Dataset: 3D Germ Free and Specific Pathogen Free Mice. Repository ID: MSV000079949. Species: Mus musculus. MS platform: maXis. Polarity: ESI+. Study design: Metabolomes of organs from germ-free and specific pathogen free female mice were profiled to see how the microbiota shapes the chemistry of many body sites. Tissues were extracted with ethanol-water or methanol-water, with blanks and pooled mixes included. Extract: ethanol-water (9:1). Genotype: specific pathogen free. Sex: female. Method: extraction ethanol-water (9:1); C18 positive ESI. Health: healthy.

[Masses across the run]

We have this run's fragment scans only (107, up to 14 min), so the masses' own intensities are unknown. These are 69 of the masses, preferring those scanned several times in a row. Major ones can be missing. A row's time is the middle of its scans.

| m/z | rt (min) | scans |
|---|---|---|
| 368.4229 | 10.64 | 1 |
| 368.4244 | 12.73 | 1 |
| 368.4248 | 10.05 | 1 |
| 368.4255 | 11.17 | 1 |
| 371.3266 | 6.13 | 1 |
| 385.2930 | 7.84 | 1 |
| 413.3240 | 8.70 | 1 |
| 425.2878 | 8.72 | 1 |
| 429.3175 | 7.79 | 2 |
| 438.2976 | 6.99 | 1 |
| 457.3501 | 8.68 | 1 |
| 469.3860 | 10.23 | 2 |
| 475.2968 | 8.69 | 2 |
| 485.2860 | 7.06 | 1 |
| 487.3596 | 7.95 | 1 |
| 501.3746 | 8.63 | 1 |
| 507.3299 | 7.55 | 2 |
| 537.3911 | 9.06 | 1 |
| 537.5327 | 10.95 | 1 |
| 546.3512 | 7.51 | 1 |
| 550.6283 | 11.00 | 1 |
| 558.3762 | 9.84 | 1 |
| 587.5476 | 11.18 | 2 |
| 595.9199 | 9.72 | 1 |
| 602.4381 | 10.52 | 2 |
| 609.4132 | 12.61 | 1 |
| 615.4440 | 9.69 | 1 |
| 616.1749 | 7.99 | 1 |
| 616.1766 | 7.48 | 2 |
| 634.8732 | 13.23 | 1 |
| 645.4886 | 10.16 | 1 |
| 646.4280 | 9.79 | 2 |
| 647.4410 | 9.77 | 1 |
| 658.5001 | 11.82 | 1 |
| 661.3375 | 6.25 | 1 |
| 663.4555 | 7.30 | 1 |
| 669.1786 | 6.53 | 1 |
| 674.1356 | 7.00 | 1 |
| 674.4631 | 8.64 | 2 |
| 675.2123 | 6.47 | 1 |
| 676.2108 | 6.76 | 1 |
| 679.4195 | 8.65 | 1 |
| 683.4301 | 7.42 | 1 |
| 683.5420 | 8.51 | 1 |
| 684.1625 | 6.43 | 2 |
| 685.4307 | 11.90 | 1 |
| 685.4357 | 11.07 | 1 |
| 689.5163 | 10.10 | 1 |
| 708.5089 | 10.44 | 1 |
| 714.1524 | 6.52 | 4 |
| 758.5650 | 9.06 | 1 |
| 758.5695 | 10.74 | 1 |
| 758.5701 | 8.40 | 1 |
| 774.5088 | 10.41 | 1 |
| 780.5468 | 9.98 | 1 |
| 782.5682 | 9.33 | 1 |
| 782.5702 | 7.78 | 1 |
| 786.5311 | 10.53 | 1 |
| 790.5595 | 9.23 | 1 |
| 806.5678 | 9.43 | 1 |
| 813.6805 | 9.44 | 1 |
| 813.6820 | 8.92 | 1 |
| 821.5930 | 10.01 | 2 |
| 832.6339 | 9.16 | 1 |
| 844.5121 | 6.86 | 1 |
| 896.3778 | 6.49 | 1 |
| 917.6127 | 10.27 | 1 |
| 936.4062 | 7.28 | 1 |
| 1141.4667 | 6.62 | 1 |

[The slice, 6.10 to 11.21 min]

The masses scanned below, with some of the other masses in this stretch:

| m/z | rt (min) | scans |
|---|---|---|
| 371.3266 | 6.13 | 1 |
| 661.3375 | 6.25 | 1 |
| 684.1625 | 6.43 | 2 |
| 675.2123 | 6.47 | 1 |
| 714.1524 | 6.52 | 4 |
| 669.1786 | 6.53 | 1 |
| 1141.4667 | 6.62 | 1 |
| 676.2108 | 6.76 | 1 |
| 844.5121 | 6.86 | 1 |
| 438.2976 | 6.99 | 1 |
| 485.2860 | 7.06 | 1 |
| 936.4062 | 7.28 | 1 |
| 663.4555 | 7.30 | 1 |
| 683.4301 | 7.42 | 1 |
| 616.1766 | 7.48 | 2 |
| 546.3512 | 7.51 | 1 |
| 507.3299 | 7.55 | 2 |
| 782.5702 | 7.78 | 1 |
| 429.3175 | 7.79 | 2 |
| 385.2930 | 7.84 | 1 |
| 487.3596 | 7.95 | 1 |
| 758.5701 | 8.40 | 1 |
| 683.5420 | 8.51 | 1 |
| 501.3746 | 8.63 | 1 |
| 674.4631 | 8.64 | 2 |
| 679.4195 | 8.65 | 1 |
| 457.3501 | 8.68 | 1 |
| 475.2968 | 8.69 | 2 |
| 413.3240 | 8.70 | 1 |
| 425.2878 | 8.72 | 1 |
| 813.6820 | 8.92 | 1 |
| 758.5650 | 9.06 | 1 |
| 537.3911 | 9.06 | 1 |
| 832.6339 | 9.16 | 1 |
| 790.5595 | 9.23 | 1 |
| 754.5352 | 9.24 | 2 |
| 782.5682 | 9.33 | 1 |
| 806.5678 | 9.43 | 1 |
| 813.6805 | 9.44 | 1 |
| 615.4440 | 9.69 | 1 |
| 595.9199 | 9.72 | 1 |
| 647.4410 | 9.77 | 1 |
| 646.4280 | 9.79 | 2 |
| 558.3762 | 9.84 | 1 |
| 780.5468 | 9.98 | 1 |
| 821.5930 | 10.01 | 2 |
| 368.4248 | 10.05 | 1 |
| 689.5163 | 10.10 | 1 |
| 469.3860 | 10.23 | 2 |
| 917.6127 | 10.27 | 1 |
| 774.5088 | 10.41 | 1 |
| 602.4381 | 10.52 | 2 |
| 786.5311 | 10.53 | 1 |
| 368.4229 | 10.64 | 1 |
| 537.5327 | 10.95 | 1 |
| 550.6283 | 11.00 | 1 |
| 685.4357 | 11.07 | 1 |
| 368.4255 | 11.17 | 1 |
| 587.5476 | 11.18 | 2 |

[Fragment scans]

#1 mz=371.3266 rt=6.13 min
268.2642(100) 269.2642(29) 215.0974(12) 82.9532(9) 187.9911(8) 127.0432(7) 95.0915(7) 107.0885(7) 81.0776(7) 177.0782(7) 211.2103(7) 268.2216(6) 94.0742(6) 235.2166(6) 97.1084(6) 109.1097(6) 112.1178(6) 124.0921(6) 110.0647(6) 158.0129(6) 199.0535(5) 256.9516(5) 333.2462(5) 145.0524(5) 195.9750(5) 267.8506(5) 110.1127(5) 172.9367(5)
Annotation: Best ion formula, uncertain: C21H43N2O3+.
Fragment ions: 268.2642 C17H34NO+ loss of C4H9NO2

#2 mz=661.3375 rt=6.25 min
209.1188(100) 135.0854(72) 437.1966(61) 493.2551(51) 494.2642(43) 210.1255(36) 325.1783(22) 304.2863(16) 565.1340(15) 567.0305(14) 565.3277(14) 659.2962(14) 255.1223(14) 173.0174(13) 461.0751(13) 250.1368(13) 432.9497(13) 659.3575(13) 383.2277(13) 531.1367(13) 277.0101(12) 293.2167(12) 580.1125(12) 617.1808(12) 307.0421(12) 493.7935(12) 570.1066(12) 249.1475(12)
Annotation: Best ion formula, uncertain: C39H49O9+. This scan alone may not settle the call.

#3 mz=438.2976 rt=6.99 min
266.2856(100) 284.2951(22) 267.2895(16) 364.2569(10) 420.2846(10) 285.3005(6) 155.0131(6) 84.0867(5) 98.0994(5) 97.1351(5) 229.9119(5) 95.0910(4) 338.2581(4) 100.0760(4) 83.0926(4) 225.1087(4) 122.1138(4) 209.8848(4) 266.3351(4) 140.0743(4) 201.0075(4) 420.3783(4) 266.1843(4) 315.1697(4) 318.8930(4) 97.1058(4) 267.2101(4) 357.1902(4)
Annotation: Composition C21H45NO6P+; not identified further. This scan alone may not settle the call.
Fragment ions: 284.2951 C18H38NO+ loss of C3H7O5P; 266.2856 C18H36N+ loss of C3H9O6P; 100.0760 C5H10NO+

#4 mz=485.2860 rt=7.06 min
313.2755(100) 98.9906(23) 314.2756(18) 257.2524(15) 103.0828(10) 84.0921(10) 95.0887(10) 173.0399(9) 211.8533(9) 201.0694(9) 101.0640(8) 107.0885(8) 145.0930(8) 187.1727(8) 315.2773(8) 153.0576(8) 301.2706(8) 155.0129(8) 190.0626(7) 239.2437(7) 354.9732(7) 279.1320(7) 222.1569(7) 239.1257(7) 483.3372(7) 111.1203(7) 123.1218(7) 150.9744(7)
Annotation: Likely the lipid LPG 16:0 (C22H45O9P, [M+H]+).
Fragment ions: 313.2755 C19H37O3+ loss of C3H9O6P

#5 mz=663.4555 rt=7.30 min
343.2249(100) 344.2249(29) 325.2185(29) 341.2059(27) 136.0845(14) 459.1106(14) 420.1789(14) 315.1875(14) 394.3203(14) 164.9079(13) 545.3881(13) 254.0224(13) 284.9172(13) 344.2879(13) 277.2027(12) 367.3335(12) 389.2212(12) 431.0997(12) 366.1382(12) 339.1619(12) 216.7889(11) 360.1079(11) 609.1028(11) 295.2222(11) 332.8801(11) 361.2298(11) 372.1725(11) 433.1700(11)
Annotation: Best ion formula, uncertain: C40H64NaO6+. This scan alone may not settle the call.

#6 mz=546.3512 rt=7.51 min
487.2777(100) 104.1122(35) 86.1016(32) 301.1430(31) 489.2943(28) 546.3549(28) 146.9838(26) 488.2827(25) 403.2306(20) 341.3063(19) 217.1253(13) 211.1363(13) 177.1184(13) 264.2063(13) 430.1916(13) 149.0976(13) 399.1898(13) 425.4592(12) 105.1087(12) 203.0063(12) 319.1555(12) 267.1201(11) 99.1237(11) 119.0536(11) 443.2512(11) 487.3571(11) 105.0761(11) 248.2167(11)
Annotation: A weak lead: LPC 18:0, C26H54NO7P, [M+Na]+.

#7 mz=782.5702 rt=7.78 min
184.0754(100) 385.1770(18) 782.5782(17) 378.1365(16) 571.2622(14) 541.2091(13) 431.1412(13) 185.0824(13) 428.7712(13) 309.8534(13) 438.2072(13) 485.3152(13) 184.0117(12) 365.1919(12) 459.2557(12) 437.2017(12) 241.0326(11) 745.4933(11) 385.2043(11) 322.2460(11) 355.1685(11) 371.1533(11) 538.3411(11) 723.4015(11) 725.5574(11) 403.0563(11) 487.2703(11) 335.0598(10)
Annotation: C44H81NO8P+; most likely C44H80NO8P as [M+H]+. No structure assigned.

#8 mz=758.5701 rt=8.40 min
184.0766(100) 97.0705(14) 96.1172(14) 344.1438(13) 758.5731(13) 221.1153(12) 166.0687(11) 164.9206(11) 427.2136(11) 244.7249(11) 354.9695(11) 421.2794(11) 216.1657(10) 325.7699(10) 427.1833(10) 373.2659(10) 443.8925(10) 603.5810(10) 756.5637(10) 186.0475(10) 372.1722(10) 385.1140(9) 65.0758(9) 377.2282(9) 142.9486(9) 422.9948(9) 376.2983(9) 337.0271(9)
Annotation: Likely the lipid PC 34:2 (C42H80NO8P, [M+H]+).

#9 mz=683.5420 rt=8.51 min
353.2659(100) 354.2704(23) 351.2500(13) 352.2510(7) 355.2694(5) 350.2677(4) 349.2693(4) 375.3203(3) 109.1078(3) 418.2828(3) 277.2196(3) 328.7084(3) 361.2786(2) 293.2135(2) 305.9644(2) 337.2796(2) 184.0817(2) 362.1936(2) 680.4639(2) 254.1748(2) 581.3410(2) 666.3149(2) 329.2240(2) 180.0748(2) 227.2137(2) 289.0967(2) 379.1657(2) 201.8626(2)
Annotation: Best ion formula, uncertain: C38H76NaO8+. This scan alone may not settle the call.
Fragment ions: 353.2659 C19H38NaO4+; 351.2500 C19H36NaO4+

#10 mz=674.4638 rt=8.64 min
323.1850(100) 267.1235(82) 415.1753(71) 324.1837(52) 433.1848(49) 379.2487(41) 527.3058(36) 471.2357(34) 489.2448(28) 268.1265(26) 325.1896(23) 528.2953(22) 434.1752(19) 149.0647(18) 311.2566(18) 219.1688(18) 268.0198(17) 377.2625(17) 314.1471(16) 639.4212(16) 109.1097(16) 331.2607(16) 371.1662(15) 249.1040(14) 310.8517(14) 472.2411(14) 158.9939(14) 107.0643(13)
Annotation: Best ion formula, uncertain: C39H64NO8+. This scan alone may not settle the call.

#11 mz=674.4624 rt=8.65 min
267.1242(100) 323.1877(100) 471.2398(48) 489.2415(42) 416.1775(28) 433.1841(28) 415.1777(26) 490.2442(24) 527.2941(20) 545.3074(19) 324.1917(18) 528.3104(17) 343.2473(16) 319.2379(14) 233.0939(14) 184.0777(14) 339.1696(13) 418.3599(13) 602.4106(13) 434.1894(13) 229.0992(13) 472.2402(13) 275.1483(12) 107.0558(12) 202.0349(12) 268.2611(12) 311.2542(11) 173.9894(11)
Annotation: Best ion formula, uncertain: C39H64NO8+. This scan alone may not settle the call.

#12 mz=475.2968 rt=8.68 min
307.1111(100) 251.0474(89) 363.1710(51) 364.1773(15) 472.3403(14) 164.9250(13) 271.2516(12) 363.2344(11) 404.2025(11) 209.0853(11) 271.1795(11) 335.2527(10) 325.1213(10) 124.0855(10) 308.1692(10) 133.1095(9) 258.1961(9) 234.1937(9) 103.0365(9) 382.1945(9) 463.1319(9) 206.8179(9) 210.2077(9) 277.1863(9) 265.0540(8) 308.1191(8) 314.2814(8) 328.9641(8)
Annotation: Best ion formula, uncertain: C28H44O4P+. This scan alone may not settle the call.
Possible structures for C28H43O4P [M+H]+ (probability): CC(C)(C)CC(C)(C)c1ccc(OP(=O)(O)Oc2ccc(C(C)(C)CC(C)(C)C)cc2)cc1, p=16%; bis(4-tert-butylphenyl) 2-ethylhexyl phosphate, CCCCC(CC)COP(=O)(Oc1ccc(C(C)(C)C)cc1)Oc1ccc(C(C)(C)C)cc1, p=12%; bis(2,4-ditert-butylphenyl) hydrogen phosphate, CC(C)(C)c1ccc(OP(=O)(O)Oc2ccc(C(C)(C)C)cc2C(C)(C)C)c(C(C)(C)C)c1, p=5%; bis(4-octylphenyl) hydrogen phosphate, CCCCCCCCc1ccc(OP(=O)(O)Oc2ccc(CCCCCCCC)cc2)cc1, p=4%; none of these, p=63%
Fragment ions: 363.1710 C20H28O4P+ loss of C8H16; 307.1111 C16H20O4P+ loss of C12H24; 251.0474 C12H12O4P+

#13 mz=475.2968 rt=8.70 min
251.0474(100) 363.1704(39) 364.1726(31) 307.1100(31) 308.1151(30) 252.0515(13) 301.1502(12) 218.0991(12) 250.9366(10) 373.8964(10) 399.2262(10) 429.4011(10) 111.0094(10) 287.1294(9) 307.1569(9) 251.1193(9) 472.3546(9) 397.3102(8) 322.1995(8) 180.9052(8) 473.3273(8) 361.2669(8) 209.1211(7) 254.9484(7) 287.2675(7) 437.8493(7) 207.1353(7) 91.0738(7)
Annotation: C28H44O4P+; most likely C28H43O4P as [M+H]+. No structure assigned. Class: Organic phosphoric acids and derivatives.
Possible structures for C28H43O4P [M+H]+ (probability): CC(C)(C)CC(C)(C)c1ccc(OP(=O)(O)Oc2ccc(C(C)(C)CC(C)(C)C)cc2)cc1, p=20%; bis(4-tert-butylphenyl) 2-ethylhexyl phosphate, CCCCC(CC)COP(=O)(Oc1ccc(C(C)(C)C)cc1)Oc1ccc(C(C)(C)C)cc1, p=19%; 2-hexyldecyl diphenyl phosphate, CCCCCCCCC(CCCCCC)COP(=O)(Oc1ccccc1)Oc1ccccc1, p=4%; none of these, p=57%
Fragment ions: 363.1704 C20H28O4P+ loss of C8H16; 307.1100 C16H20O4P+ loss of C12H24; 251.0474 C12H12O4P+

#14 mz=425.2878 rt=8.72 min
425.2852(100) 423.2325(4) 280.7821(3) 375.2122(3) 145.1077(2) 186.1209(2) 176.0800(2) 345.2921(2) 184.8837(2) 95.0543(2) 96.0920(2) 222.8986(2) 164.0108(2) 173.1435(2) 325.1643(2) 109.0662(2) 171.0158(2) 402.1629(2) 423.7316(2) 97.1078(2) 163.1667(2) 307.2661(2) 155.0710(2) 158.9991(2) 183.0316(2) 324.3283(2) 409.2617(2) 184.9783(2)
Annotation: Best ion formula, uncertain: C22H42NaO6+. This ion alone may not settle the call.

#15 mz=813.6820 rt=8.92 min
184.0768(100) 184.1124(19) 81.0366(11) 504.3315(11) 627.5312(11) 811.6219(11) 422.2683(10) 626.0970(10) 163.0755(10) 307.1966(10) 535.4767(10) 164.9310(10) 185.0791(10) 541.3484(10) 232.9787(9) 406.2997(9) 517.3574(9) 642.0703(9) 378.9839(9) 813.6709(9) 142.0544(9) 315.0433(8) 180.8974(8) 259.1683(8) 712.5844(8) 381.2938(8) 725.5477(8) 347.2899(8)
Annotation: Likely the lipid SM 42:2;O2 (C47H93N2O6P, [M+H]+).
Fragment ions: 259.1683 C17H23O2+; 184.1124 C13H14N+; 184.0768 C12H10NO+; 163.0755 C10H11O2+

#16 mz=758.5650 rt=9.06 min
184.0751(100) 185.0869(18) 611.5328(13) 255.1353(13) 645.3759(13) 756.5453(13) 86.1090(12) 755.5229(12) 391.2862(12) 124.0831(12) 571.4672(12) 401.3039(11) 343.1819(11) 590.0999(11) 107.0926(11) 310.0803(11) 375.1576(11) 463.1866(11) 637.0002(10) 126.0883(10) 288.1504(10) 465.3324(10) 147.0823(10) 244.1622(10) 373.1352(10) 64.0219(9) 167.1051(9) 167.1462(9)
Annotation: Best ion formula, uncertain: C42H81NO8P+.
Fragment ions: 465.3324 C24H50O6P+; 401.3039 C26H41O3+; 255.1353 C10H24O5P+; 184.0751 C12H10NO+

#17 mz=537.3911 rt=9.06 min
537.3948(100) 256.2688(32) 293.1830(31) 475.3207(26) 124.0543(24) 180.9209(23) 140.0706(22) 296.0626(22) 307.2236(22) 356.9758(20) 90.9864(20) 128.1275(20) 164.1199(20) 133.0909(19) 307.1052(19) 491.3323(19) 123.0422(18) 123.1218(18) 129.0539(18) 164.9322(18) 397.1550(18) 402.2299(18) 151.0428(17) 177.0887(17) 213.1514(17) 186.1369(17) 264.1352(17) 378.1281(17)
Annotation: Best ion formula, uncertain: C35H53O4+. This scan alone may not settle the call. Some main peaks are unassigned, so the spectrum may be mixed.

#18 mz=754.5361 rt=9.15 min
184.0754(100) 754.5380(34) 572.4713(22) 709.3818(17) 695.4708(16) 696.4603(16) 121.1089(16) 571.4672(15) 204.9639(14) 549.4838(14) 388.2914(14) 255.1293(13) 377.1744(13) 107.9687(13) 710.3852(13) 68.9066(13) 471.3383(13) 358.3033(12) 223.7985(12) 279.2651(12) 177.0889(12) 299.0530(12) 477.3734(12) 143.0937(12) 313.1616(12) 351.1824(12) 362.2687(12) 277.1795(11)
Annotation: A weak lead: PC 34:4, C42H77NO8P, [M]+.

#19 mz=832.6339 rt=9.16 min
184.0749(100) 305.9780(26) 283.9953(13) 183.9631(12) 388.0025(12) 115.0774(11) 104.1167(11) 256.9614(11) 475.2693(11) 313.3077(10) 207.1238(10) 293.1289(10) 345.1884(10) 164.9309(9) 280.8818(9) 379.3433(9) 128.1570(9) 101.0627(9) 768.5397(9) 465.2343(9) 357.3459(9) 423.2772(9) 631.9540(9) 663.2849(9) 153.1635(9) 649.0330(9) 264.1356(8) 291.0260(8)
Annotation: By mass alone: 153.1635 C11H21+.

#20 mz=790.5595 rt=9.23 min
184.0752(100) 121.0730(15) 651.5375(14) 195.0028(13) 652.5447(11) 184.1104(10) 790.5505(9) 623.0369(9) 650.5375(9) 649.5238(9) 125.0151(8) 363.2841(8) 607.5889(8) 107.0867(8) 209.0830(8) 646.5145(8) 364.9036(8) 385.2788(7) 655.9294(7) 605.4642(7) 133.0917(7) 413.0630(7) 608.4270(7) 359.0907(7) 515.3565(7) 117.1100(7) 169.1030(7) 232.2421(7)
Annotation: Best ion formula, uncertain: C42H81NO10P+. Class: Glycerophospholipids.
Fragment ions: 790.5505 C42H81NO10P+ precursor; 652.5447 C39H75NO4P+ loss of C3H6O6; 650.5375 C39H72NO6+ loss of C3H9O4P; 646.5145 C36H73NO6P+ loss of C6H8O4; 608.4270 C31H63NO8P+ loss of C11H18O2; 184.1104 C6H19NO3P+; 184.0752 C12H10NO+

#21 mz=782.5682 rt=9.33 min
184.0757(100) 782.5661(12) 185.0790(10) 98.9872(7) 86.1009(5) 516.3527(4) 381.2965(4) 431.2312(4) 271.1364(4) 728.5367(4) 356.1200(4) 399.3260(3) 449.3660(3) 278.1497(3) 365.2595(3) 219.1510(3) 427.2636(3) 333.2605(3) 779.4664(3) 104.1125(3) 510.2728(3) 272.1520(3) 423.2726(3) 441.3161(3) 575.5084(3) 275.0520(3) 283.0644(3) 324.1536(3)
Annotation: C44H81NO8P+; most likely C44H80NO8P as [M+H]+. No structure assigned. Class: Glycerophospholipids.
Fragment ions: 782.5661 C44H81NO8P+ precursor; 184.0757 C12H10NO+

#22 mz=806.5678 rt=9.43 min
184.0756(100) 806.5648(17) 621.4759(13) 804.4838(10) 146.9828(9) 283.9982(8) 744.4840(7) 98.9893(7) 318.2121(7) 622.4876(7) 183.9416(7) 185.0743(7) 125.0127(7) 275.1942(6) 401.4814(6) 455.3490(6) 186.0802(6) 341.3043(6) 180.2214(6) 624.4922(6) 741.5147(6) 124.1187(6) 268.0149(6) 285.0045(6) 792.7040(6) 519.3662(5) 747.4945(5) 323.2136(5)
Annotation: C46H81NO8P+; most likely C46H80NO8P as [M+H]+. No structure assigned. Class: Glycerophospholipids.
Fragment ions: 806.5648 C46H81NO8P+ precursor; 747.4945 C43H72O8P+ loss of C3H9N; 455.3490 C23H52O6P+; 341.3043 C21H41O3+; 184.0756 C12H10NO+

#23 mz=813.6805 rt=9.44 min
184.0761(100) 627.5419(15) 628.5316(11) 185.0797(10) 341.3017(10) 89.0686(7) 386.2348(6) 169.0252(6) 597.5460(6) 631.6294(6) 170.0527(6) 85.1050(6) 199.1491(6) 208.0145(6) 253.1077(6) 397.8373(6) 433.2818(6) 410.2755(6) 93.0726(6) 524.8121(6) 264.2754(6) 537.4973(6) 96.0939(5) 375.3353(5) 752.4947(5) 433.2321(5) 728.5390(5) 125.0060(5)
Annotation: C47H94N2O6P+; most likely C47H93N2O6P as [M+H]+. No structure assigned. Class: Sphingolipids.
Fragment ions: 537.4973 C33H65N2O3+; 433.2818 C21H42N2O5P+; 375.3353 C24H43N2O+; 208.0145 C9H7NO3P+; 199.1491 C15H19+; 184.0761 C12H10NO+

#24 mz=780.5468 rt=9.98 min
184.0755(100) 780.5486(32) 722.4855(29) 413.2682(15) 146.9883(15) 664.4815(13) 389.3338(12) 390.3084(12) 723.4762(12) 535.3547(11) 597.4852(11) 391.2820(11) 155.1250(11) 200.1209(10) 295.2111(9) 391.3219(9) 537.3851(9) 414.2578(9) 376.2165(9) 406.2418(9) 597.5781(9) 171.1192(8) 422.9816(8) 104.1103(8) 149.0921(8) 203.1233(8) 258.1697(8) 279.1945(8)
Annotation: Best ion formula, uncertain: C42H80NNaO8P+. This ion alone may not settle the call.
Fragment ions: 780.5486 C42H80NNaO8P+ precursor; 722.4855 C39H72NaO8P+•; 597.5781 C38H77O4+ loss of C4H3NNaO4P; 535.3547 C29H53NaO5P+; 391.3219 C25H43O3+; 258.1697 C13H24NO4+; 184.0755 C12H10NO+

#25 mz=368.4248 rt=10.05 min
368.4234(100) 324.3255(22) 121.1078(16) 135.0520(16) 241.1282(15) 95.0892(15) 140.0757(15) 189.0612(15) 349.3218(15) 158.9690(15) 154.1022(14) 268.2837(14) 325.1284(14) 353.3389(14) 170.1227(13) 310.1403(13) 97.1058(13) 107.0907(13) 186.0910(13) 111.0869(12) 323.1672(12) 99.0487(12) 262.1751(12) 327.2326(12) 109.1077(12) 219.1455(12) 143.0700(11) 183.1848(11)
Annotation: Best ion formula, uncertain: C25H54N+. Some main peaks are unassigned, so the spectrum may be mixed.

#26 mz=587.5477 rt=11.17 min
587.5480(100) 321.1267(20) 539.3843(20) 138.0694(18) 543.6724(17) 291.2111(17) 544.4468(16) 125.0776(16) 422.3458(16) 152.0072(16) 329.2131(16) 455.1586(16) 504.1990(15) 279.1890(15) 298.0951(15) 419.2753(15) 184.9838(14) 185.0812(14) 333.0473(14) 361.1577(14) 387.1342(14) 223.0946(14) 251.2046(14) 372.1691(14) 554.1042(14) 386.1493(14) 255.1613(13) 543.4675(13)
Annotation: Best ion formula, uncertain: C36H72N2NaO2+. This ion alone may not settle the call. Some main peaks are unassigned, so the spectrum may be mixed.

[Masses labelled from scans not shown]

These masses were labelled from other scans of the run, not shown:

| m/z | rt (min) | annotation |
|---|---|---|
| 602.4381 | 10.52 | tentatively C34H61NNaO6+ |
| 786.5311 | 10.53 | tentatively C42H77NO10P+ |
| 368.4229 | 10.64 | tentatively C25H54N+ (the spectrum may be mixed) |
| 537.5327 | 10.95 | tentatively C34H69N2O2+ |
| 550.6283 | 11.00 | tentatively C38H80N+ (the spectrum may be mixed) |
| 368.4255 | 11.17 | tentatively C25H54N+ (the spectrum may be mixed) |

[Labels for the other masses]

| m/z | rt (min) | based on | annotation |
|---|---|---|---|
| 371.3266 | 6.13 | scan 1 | tentatively C21H43N2O3+ |
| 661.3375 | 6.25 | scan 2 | tentatively C39H49O9+ |
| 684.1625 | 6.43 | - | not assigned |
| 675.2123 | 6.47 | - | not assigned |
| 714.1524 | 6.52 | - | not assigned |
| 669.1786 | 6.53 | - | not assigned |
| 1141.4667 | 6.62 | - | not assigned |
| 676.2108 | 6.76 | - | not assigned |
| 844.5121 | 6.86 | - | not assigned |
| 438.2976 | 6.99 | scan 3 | probably C21H45NO6P+ |
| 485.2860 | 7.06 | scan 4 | likely LPG 16:0, C22H45O9P [M+H]+ |
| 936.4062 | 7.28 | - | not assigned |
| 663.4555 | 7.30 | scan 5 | tentatively C40H64NaO6+ |
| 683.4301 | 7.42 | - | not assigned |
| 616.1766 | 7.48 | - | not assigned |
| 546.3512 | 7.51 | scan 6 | tentatively LPC 18:0, C26H54NO7P [M+Na]+ |
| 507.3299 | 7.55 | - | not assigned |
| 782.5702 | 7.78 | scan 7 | probably C44H80NO8P [M+H]+ |
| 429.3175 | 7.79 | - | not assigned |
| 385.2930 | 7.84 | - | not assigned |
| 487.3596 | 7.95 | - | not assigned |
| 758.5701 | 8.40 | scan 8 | likely PC 34:2, C42H80NO8P [M+H]+ |
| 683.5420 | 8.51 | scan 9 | tentatively C38H76NaO8+ |
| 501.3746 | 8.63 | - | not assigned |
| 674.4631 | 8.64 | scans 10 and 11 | tentatively C39H64NO8+ |
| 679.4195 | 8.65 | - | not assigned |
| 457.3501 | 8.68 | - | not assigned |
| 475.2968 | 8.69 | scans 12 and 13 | probably C28H43O4P [M+H]+ |
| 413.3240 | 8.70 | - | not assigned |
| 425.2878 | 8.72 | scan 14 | tentatively C22H42NaO6+ |
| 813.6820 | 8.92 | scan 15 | likely SM 42:2;O2, C47H93N2O6P [M+H]+ |
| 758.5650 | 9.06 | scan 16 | tentatively C42H81NO8P+ |
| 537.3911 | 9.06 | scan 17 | tentatively C35H53O4+ (the spectrum may be mixed) |
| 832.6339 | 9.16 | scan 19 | not assigned |
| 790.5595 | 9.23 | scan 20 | tentatively C42H81NO10P+ |
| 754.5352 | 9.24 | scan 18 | tentatively PC 34:4, C42H77NO8P [M]+ |
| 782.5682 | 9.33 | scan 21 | probably C44H80NO8P [M+H]+ |
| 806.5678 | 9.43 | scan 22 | probably C46H80NO8P [M+H]+ |
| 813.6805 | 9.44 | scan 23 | probably C47H93N2O6P [M+H]+ |
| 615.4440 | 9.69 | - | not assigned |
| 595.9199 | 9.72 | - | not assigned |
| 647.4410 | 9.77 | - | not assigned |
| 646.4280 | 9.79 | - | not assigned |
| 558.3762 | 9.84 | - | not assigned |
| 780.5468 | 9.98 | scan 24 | tentatively C42H80NNaO8P+ |
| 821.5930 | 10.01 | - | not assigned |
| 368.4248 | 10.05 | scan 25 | tentatively C25H54N+ (the spectrum may be mixed) |
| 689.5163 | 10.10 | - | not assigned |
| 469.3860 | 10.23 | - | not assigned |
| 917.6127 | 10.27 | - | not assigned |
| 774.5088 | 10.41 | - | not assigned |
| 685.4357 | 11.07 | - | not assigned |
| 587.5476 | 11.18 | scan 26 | tentatively C36H72N2NaO2+ (the spectrum may be mixed) |